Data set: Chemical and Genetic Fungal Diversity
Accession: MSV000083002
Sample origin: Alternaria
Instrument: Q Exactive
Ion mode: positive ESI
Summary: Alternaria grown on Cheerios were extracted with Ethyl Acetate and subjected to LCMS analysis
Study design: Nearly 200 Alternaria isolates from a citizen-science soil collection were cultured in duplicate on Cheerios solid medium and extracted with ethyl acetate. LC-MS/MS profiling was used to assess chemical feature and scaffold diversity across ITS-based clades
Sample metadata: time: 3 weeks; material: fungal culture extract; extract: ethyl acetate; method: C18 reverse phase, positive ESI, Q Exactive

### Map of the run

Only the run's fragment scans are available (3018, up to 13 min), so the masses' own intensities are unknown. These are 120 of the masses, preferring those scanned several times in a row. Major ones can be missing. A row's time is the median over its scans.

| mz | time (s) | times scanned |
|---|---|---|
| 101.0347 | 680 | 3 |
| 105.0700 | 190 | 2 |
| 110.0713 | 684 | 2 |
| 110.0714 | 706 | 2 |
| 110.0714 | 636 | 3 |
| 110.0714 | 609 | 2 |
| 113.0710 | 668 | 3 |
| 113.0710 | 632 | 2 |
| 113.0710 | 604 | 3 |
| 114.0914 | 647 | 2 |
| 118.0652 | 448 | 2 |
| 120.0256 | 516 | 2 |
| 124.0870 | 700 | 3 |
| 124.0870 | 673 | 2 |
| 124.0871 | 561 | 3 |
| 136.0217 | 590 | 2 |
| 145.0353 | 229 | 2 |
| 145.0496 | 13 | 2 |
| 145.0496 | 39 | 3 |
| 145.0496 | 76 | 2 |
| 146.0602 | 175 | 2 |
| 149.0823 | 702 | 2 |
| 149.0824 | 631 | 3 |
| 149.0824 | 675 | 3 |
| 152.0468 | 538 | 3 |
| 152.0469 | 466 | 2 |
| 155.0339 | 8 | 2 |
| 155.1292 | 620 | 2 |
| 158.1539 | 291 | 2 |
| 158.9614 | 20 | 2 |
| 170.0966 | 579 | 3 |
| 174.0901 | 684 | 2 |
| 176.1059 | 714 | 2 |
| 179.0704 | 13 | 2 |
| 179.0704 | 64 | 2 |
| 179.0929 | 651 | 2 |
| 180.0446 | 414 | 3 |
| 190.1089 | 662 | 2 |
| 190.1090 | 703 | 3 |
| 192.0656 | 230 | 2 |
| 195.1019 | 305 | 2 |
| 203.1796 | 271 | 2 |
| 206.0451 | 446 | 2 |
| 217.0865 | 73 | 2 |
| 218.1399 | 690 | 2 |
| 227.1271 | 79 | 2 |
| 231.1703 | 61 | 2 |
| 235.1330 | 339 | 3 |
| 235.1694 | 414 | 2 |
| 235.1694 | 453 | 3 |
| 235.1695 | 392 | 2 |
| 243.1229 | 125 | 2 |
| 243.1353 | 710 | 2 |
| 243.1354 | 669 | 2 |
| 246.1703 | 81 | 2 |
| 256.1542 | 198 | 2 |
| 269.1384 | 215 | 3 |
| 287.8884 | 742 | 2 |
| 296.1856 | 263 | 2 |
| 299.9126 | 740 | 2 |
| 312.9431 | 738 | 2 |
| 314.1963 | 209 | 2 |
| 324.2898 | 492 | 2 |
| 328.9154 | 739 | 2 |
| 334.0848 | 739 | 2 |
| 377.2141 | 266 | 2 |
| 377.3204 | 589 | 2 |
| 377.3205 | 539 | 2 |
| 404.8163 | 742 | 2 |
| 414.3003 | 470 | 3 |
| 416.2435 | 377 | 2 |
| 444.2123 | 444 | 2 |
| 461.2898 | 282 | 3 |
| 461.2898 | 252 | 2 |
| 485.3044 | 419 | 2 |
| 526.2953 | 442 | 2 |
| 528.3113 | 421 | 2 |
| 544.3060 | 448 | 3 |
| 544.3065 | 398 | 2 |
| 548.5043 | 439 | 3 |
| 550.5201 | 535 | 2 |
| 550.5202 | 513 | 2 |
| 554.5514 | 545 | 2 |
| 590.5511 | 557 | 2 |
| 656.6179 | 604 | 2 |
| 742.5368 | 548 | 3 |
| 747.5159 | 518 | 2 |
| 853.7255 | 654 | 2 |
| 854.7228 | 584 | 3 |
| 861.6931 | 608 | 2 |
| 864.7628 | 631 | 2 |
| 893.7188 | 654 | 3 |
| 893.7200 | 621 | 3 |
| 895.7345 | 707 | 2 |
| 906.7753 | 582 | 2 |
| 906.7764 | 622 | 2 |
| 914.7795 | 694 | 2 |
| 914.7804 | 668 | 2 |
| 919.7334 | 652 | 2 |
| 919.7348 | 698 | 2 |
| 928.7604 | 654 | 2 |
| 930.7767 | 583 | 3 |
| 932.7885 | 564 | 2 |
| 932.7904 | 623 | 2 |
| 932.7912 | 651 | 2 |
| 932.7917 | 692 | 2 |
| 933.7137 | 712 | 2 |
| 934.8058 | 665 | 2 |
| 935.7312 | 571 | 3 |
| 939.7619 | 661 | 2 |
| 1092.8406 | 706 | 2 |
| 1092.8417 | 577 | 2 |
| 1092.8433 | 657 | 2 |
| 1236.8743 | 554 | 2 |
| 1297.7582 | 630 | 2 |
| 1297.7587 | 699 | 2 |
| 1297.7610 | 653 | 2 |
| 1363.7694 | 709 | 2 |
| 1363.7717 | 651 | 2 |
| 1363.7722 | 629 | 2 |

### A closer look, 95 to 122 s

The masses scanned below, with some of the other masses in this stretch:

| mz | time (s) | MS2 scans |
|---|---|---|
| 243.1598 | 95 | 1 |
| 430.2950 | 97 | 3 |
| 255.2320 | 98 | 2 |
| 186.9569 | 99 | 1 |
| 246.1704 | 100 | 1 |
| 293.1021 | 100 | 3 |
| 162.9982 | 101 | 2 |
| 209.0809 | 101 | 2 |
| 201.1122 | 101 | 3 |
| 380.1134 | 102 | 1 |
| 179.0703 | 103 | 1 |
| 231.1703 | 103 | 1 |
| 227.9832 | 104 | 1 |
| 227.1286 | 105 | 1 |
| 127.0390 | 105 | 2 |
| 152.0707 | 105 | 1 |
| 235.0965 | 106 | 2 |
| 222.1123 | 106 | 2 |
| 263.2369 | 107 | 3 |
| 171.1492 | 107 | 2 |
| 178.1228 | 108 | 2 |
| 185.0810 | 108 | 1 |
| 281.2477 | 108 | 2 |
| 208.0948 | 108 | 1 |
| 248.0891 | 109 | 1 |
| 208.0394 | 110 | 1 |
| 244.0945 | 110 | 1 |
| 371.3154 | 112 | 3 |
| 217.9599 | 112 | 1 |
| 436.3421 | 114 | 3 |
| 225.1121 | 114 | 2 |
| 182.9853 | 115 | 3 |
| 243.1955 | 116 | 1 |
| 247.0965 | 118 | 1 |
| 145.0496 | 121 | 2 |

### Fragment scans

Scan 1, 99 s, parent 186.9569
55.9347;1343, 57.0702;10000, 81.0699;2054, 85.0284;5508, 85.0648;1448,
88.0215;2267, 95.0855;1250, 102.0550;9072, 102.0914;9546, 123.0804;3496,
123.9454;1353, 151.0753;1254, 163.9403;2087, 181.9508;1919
No annotation.

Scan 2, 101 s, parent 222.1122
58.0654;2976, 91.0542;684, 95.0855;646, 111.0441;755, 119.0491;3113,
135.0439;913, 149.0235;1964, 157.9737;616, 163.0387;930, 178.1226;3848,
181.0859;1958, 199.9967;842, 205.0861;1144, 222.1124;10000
Ion formula C12H16NO3+; adduct and structure open. Estimated probability 0.99.
Peaks: m/z 222.1124 C12H16NO3+ precursor; m/z 205.0861 C12H13O3+; m/z 181.0859 C10H13O3+; m/z 178.1226 C11H16NO+; m/z 163.0387 C9H7O3+; m/z 149.0235 C8H5O3+; m/z 135.0439 C8H7O2+; m/z 119.0491 C8H7O+; m/z 111.0441 C6H7O2+; m/z 95.0855 C7H11+; m/z 91.0542 C7H7+; m/z 58.0654 C3H8N+

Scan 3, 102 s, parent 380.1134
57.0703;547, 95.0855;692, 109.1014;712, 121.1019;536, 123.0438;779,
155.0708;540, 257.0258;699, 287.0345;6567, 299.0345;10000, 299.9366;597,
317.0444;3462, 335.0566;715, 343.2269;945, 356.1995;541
Formula candidates: C21H18NO6+ 0.74. If C21H18NO6+: peaks explained: 155.0708 C8H11O3+, 123.0438 C7H7O2+, 95.0855 C7H11+, 57.0703 C4H9+.

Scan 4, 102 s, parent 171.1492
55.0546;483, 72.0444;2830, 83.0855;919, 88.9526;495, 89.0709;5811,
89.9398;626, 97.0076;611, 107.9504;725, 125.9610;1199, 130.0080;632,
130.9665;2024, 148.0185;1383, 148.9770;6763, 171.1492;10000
Tentative composition C9H19N2O+.

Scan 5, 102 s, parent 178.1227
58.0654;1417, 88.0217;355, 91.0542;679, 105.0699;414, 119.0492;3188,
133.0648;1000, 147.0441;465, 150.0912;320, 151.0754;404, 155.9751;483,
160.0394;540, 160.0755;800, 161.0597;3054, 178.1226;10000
Ion formula C11H16NO+; adduct and structure open. Estimated probability 0.96.
Possible structures for C11H16NO [M]+ (probability): (2-formylphenyl)methyl-trimethylazanium, C[N+](C)(C)Cc1ccccc1C=O (0.13); trimethyl(phenacyl)azanium, C[N+](C)(C)CC(=O)c1ccccc1 (0.04); (3-formylphenyl)methyl-trimethylazanium, C[N+](C)(C)Cc1cccc(C=O)c1 (0.03); not listed (0.80)
Peaks: m/z 178.1226 C11H16NO+ precursor; m/z 150.0912 C9H12NO+; m/z 133.0648 C9H9O+; m/z 119.0492 C8H7O+; m/z 105.0699 C8H9+; m/z 91.0542 C7H7+; m/z 58.0654 C3H8N+

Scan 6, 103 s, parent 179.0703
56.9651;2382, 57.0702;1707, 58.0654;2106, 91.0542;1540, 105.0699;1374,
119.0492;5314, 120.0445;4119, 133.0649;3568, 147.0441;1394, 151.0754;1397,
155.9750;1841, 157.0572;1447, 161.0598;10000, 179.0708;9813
C10H11O3+; most likely C10H10O3 as [M+H]+. No structure assigned. Estimated probability 0.86.
Peaks: m/z 179.0708 C10H11O3+ precursor; m/z 161.0598 C10H9O2+; m/z 151.0754 C9H11O2+; m/z 147.0441 C9H7O2+; m/z 133.0649 C9H9O+; m/z 119.0492 C8H7O+; m/z 105.0699 C8H9+; m/z 91.0542 C7H7+

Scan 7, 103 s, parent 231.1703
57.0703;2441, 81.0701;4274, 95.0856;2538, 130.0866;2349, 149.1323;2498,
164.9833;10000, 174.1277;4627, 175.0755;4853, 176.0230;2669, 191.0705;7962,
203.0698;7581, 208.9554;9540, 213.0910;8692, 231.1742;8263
Tentative composition C11H23N2O3+. A better scan would help confirm this.

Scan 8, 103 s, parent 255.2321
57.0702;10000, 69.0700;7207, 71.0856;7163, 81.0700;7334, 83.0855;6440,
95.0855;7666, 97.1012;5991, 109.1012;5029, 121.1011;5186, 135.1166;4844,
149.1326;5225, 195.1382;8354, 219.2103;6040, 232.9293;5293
Ion formula C16H31O2+; adduct and structure open. Estimated probability 1.00.
Peaks: m/z 219.2103 C16H27+; m/z 135.1166 C10H15+; m/z 121.1011 C9H13+; m/z 109.1012 C8H13+; m/z 97.1012 C7H13+; m/z 95.0855 C7H11+; m/z 83.0855 C6H11+; m/z 81.0700 C6H9+; m/z 71.0856 C5H11+; m/z 69.0700 C5H9+; m/z 57.0702 C4H9+

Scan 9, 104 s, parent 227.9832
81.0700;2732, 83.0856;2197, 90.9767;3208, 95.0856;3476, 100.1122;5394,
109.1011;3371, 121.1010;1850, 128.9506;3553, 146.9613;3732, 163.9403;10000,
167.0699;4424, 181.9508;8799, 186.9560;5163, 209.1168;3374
Probably not a sample metabolite as such: iron adduct ion, FeC6H8N2O4+. Estimated probability 0.87.

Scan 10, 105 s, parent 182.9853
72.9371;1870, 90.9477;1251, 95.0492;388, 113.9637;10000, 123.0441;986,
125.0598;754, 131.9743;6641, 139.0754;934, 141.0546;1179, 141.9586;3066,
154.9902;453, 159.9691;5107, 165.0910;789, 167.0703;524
Likely inorganic or metal-containing ion. Estimated probability 0.80.

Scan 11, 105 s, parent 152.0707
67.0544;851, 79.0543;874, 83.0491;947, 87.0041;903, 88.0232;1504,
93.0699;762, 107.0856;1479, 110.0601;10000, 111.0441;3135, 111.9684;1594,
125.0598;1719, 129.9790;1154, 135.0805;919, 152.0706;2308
Ion formula C8H10NO2+; adduct and structure open. Estimated probability 1.00.
Peaks: m/z 152.0706 C8H10NO2+ precursor; m/z 125.0598 C7H9O2+; m/z 111.0441 C6H7O2+; m/z 110.0601 C6H8NO+; m/z 93.0699 C7H9+; m/z 83.0491 C5H7O+; m/z 79.0543 C6H7+; m/z 67.0544 C5H7+

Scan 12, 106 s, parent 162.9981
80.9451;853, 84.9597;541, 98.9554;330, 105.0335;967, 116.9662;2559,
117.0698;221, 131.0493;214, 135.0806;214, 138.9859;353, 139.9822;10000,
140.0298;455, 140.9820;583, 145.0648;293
Likely inorganic or metal-containing ion. Estimated probability 0.80.

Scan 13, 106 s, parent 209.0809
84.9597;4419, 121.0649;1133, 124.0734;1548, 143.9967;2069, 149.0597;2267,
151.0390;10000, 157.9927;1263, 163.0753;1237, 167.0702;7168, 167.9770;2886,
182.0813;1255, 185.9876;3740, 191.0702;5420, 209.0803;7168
C11H13O4+; most likely C11H12O4 as [M+H]+. No structure assigned. Estimated probability 0.91.
Peaks: m/z 209.0803 C11H13O4+ precursor; m/z 191.0702 C11H11O3+; m/z 167.0702 C9H11O3+; m/z 163.0753 C10H11O2+; m/z 151.0390 C8H7O3+; m/z 149.0597 C9H9O2+; m/z 121.0649 C8H9O+

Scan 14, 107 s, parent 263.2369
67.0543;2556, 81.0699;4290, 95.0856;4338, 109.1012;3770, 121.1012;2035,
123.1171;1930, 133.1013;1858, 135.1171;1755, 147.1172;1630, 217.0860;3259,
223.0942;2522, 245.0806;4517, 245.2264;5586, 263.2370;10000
Ion formula C18H31O+; adduct and structure open. Estimated probability 1.00.
Peaks: m/z 263.2370 C18H31O+ precursor; m/z 245.2264 C18H29+; m/z 147.1172 C11H15+; m/z 135.1171 C10H15+; m/z 133.1013 C10H13+; m/z 123.1171 C9H15+; m/z 121.1012 C9H13+; m/z 109.1012 C8H13+; m/z 95.0856 C7H11+; m/z 81.0699 C6H9+; m/z 67.0543 C5H7+

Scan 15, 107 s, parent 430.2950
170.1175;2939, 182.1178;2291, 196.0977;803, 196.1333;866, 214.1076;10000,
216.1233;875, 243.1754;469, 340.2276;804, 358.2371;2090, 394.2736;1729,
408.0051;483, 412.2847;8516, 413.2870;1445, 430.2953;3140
Level 3: C26H39NO4 | [M+H]+ | CCC(C)c1c(O)c(C(=O)C2C3C(C)CC(C)CC3C=CC2C2(C)OC2C)c(O)n1C or isomer.
Peaks: m/z 430.2953 C26H40NO4+ precursor; m/z 412.2847 C26H38NO3+; m/z 394.2736 C26H36NO2+; m/z 358.2371 C22H32NO3+; m/z 340.2276 C22H30NO2+; m/z 243.1754 C17H23O+; m/z 214.1076 C10H16NO4+; m/z 196.1333 C11H18NO2+; m/z 196.0977 C10H14NO3+; m/z 182.1178 C10H16NO2+; m/z 170.1175 C9H16NO2+

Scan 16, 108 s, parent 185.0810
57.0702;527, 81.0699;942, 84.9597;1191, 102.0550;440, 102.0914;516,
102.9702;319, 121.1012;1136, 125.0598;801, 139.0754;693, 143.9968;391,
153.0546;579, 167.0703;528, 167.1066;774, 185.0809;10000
C9H13O4+; most likely C9H12O4 as [M+H]+. No structure assigned.

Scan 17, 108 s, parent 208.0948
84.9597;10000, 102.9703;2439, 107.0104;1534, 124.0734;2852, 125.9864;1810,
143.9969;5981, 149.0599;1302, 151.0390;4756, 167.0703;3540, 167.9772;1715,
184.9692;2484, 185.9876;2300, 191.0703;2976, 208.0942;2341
Tentative composition C9H15NNaO3+. This ion alone may not settle the call. Some main peaks are unassigned, so the spectrum may be mixed.

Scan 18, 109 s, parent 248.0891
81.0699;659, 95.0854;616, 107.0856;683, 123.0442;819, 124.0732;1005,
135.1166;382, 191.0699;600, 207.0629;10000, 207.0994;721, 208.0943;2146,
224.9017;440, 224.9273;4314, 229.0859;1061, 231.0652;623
Tentative composition C11H15NNaO4+. Estimated probability 0.52.
Peaks: m/z 207.0629 C9H12NaO4+; m/z 191.0699 C11H11O3+; m/z 124.0732 C5H11NNaO+; m/z 123.0442 C7H7O2+; m/z 107.0856 C8H11+; m/z 95.0854 C7H11+; m/z 81.0699 C6H9+

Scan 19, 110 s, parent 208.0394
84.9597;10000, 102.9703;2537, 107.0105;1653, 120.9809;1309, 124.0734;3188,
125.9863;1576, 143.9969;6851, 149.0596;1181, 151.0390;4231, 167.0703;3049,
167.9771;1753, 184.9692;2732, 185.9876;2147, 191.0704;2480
Unknown.

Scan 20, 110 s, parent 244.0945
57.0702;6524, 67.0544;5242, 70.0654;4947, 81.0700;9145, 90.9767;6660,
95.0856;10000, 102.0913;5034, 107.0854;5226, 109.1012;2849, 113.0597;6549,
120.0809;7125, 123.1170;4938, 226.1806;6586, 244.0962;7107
By mass alone: 120.0809 C8H10N+, 113.0597 C6H9O2+, 109.1012 C8H13+, 107.0854 C8H11+, 102.0913 C5H12NO+, 95.0856 C7H11+, 81.0700 C6H9+, 70.0654 C4H8N+, 67.0544 C5H7+, 57.0702 C4H9+.

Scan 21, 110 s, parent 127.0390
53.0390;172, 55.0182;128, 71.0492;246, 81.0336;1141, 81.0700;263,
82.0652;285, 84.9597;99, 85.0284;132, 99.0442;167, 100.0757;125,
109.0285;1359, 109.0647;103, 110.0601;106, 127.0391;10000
Ion formula C6H7O3+; adduct and structure open. Estimated probability 1.00.
Peaks: m/z 127.0391 C6H7O3+ precursor; m/z 109.0285 C6H5O2+; m/z 99.0442 C5H7O2+; m/z 85.0284 C4H5O2+; m/z 81.0336 C5H5O+; m/z 71.0492 C4H7O+; m/z 55.0182 C3H3O+; m/z 53.0390 C4H5+

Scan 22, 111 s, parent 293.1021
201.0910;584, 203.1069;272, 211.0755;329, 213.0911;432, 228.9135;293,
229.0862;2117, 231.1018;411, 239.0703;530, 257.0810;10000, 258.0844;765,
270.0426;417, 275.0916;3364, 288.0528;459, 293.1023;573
Level 2: Altenuene | C15H16O6 | [M+H]+ | COc1cc(O)c2c(c1)C1=CC(O)C(O)CC1(C)OC2=O.
Peaks: m/z 293.1023 C15H17O6+ precursor; m/z 275.0916 C15H15O5+; m/z 257.0810 C15H13O4+; m/z 239.0703 C15H11O3+; m/z 231.1018 C14H15O3+; m/z 229.0862 C14H13O3+; m/z 213.0911 C14H13O2+; m/z 203.1069 C13H15O2+

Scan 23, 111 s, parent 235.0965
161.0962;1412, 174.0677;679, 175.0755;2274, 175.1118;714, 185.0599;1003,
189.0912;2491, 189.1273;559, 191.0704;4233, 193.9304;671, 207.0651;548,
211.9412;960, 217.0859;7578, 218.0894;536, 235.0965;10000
C13H15O4+; most likely C13H14O4 as [M+H]+. No structure assigned. Estimated probability 0.83.
Peaks: m/z 235.0965 C13H15O4+ precursor; m/z 217.0859 C13H13O3+; m/z 207.0651 C11H11O4+; m/z 191.0704 C11H11O3+; m/z 189.0912 C12H13O2+; m/z 185.0599 C12H9O2+; m/z 175.0755 C11H11O2+; m/z 161.0962 C11H13O+

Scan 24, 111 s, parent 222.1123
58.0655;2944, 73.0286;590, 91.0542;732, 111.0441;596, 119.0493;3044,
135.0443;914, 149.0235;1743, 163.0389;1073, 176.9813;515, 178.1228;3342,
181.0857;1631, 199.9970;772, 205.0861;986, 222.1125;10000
Ion formula C12H16NO3+; adduct and structure open. Estimated probability 1.00.
Peaks: m/z 222.1125 C12H16NO3+ precursor; m/z 205.0861 C12H13O3+; m/z 181.0857 C10H13O3+; m/z 178.1228 C11H16NO+; m/z 163.0389 C9H7O3+; m/z 149.0235 C8H5O3+; m/z 135.0443 C8H7O2+; m/z 119.0493 C8H7O+; m/z 111.0441 C6H7O2+; m/z 91.0542 C7H7+; m/z 73.0286 C3H5O2+

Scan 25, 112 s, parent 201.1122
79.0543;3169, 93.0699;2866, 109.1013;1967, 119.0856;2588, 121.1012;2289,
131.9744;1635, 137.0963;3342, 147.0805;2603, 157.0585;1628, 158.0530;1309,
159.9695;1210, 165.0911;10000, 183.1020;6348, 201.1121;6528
Ion formula C10H17O4+; adduct and structure open. Estimated probability 1.00.
Peaks: m/z 201.1121 C10H17O4+ precursor; m/z 183.1020 C10H15O3+; m/z 165.0911 C10H13O2+; m/z 147.0805 C10H11O+; m/z 137.0963 C9H13O+; m/z 121.1012 C9H13+; m/z 119.0856 C9H11+; m/z 109.1013 C8H13+; m/z 93.0699 C7H9+; m/z 79.0543 C6H7+

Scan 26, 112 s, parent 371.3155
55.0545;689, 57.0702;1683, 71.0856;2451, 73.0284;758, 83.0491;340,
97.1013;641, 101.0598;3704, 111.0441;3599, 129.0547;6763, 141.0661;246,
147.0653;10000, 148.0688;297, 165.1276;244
Di(2-ethylhexyl) adipate, C22H42O4, [M+H]+, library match (level 2). SMILES CCCCC(CC)COC(=O)CCCCC(=O)OCC(CC)CCCC.
Peaks: m/z 147.0653 C6H11O4+; m/z 129.0547 C6H9O3+; m/z 111.0441 C6H7O2+; m/z 101.0598 C5H9O2+; m/z 71.0856 C5H11+; m/z 57.0702 C4H9+ from *CCCC; m/z 55.0545 C4H7+

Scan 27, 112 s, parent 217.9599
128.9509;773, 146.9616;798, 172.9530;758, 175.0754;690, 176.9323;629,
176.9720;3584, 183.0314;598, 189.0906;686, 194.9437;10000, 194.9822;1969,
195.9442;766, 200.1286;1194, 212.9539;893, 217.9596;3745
Likely metal adduct ion. Estimated probability 0.66.

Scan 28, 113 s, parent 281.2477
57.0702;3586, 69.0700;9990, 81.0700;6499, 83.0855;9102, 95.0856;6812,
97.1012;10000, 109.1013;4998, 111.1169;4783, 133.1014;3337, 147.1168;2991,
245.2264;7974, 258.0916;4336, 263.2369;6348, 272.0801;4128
Ion formula C18H33O2+; adduct and structure open. Estimated probability 1.00.
Peaks: m/z 263.2369 C18H31O+; m/z 245.2264 C18H29+; m/z 147.1168 C11H15+; m/z 133.1014 C10H13+; m/z 111.1169 C8H15+; m/z 109.1013 C8H13+; m/z 97.1012 C7H13+; m/z 95.0856 C7H11+; m/z 83.0855 C6H11+; m/z 81.0700 C6H9+; m/z 69.0700 C5H9+; m/z 57.0702 C4H9+

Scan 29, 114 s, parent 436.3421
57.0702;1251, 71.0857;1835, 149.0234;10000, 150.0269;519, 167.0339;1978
C26H46NO4+; most likely C26H42O4 as [M+NH4]+. No structure assigned. Estimated probability 0.93.
Possible structures for C26H42O4 [M+NH4]+ (probability): Dinonyl phthalate, CCCCCCCCCOC(=O)c1ccccc1C(=O)OCCCCCCCCC (0.11); Octyl decyl phthalate, CCCCCCCCCCOC(=O)c1ccccc1C(=O)OCCCCCCCC (0.05); 1-O-heptyl 2-O-undecyl benzene-1,2-dicarboxylate, CCCCCCCCCCCOC(=O)c1ccccc1C(=O)OCCCCCCC (0.04); bis(2-ethylheptyl) benzene-1,2-dicarboxylate, CCCCCC(CC)COC(=O)c1ccccc1C(=O)OCC(CC)CCCCC (0.03); not listed (0.77)
Peaks: m/z 167.0339 C8H7O4+; m/z 149.0234 C8H5O3+; m/z 71.0857 C5H11+; m/z 57.0702 C4H9+

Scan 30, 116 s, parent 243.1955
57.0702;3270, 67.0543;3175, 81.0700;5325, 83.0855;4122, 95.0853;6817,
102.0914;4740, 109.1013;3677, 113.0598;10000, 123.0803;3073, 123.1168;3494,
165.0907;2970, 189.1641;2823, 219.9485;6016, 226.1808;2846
C14H27O3+; most likely C14H26O3 as [M+H]+. No structure assigned. Estimated probability 0.83.
Peaks: m/z 189.1641 C14H21+; m/z 123.1168 C9H15+; m/z 123.0803 C8H11O+; m/z 113.0598 C6H9O2+; m/z 109.1013 C8H13+; m/z 95.0853 C7H11+; m/z 83.0855 C6H11+; m/z 81.0700 C6H9+; m/z 67.0543 C5H7+; m/z 57.0702 C4H9+

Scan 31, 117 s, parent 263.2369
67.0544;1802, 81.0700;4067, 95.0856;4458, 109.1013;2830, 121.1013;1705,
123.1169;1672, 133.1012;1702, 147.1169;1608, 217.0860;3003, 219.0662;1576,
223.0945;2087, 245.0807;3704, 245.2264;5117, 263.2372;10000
Ion formula C18H31O+; adduct and structure open. Estimated probability 1.00.
Peaks: m/z 263.2372 C18H31O+ precursor; m/z 245.2264 C18H29+; m/z 147.1169 C11H15+; m/z 133.1012 C10H13+; m/z 123.1169 C9H15+; m/z 121.1013 C9H13+; m/z 109.1013 C8H13+; m/z 95.0856 C7H11+; m/z 81.0700 C6H9+; m/z 67.0544 C5H7+

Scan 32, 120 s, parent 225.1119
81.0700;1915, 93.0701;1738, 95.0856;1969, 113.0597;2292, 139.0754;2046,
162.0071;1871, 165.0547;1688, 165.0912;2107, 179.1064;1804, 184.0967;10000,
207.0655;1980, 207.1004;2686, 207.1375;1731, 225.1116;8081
Tentative composition C12H17O4+. Estimated probability 0.82.
Peaks: m/z 225.1116 C12H17O4+ precursor; m/z 179.1064 C11H15O2+; m/z 165.0912 C10H13O2+; m/z 165.0547 C9H9O3+; m/z 139.0754 C8H11O2+; m/z 113.0597 C6H9O2+; m/z 95.0856 C7H11+; m/z 93.0701 C7H9+; m/z 81.0700 C6H9+

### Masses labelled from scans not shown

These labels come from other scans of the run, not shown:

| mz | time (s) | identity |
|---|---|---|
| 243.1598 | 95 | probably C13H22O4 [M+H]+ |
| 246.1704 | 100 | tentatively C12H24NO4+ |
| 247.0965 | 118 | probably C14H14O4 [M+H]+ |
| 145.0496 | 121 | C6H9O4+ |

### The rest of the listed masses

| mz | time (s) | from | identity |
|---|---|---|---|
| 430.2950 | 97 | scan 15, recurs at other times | tentatively CCC(C)c1c(O)c(C(=O)C2C3C(C)CC(C)CC3C=CC2C2(C)OC2C)c(O)n1C or an isomer, C26H39NO4 [M+H]+ (perhaps background, or a peak's tail) |
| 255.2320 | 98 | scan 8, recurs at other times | C16H31O2+ (perhaps background, or a peak's tail) |
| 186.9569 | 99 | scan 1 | not assigned |
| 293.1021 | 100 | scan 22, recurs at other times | putatively Altenuene, C15H16O6 [M+H]+ (perhaps background, or a peak's tail) |
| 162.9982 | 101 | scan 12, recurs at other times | probably an inorganic or metal-containing ion (perhaps background, or a peak's tail) |
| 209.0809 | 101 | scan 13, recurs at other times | probably C11H12O4 [M+H]+ (perhaps background, or a peak's tail) |
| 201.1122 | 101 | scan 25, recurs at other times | C10H17O4+ (perhaps background, or a peak's tail) |
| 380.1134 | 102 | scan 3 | not assigned |
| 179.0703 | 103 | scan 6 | probably C10H10O3 [M+H]+ |
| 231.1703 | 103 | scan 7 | tentatively C11H23N2O3+ |
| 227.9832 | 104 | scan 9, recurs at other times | probably an iron adduct ion (perhaps background, or a peak's tail) |
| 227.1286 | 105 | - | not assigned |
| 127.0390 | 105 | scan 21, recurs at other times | C6H7O3+ (perhaps background, or a peak's tail) |
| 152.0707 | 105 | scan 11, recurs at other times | C8H10NO2+ (perhaps background, or a peak's tail) |
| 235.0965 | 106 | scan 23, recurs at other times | probably C13H14O4 [M+H]+ (perhaps background, or a peak's tail) |
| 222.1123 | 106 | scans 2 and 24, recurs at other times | C12H16NO3+ (perhaps background, or a peak's tail) |
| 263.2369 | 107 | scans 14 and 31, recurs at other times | C18H31O+ (perhaps background, or a peak's tail) |
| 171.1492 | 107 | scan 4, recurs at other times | tentatively C9H19N2O+ (perhaps background, or a peak's tail) |
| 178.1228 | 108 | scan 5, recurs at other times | C11H16NO+ (perhaps background, or a peak's tail) |
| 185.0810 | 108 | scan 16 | probably C9H12O4 [M+H]+ |
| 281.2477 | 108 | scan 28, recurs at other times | C18H33O2+ (perhaps background, or a peak's tail) |
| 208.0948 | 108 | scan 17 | tentatively C9H15NNaO3+ (the spectrum may be mixed) |
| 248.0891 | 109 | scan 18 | tentatively C11H15NNaO4+ |
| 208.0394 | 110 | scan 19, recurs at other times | not assigned (perhaps background, or a peak's tail) |
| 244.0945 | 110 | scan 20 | not assigned |
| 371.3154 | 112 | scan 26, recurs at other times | putatively Di(2-ethylhexyl) adipate, C22H42O4 [M+H]+, usually a lab contaminant (perhaps background, or a peak's tail) |
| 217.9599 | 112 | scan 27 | probably a metal adduct ion |
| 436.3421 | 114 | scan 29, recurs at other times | probably C26H42O4 [M+NH4]+ (perhaps background, or a peak's tail) |
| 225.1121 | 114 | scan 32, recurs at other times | tentatively C12H17O4+ (perhaps background, or a peak's tail) |
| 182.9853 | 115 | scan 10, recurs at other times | probably an inorganic or metal-containing ion (perhaps background, or a peak's tail) |
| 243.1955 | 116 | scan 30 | probably C14H26O3 [M+H]+ |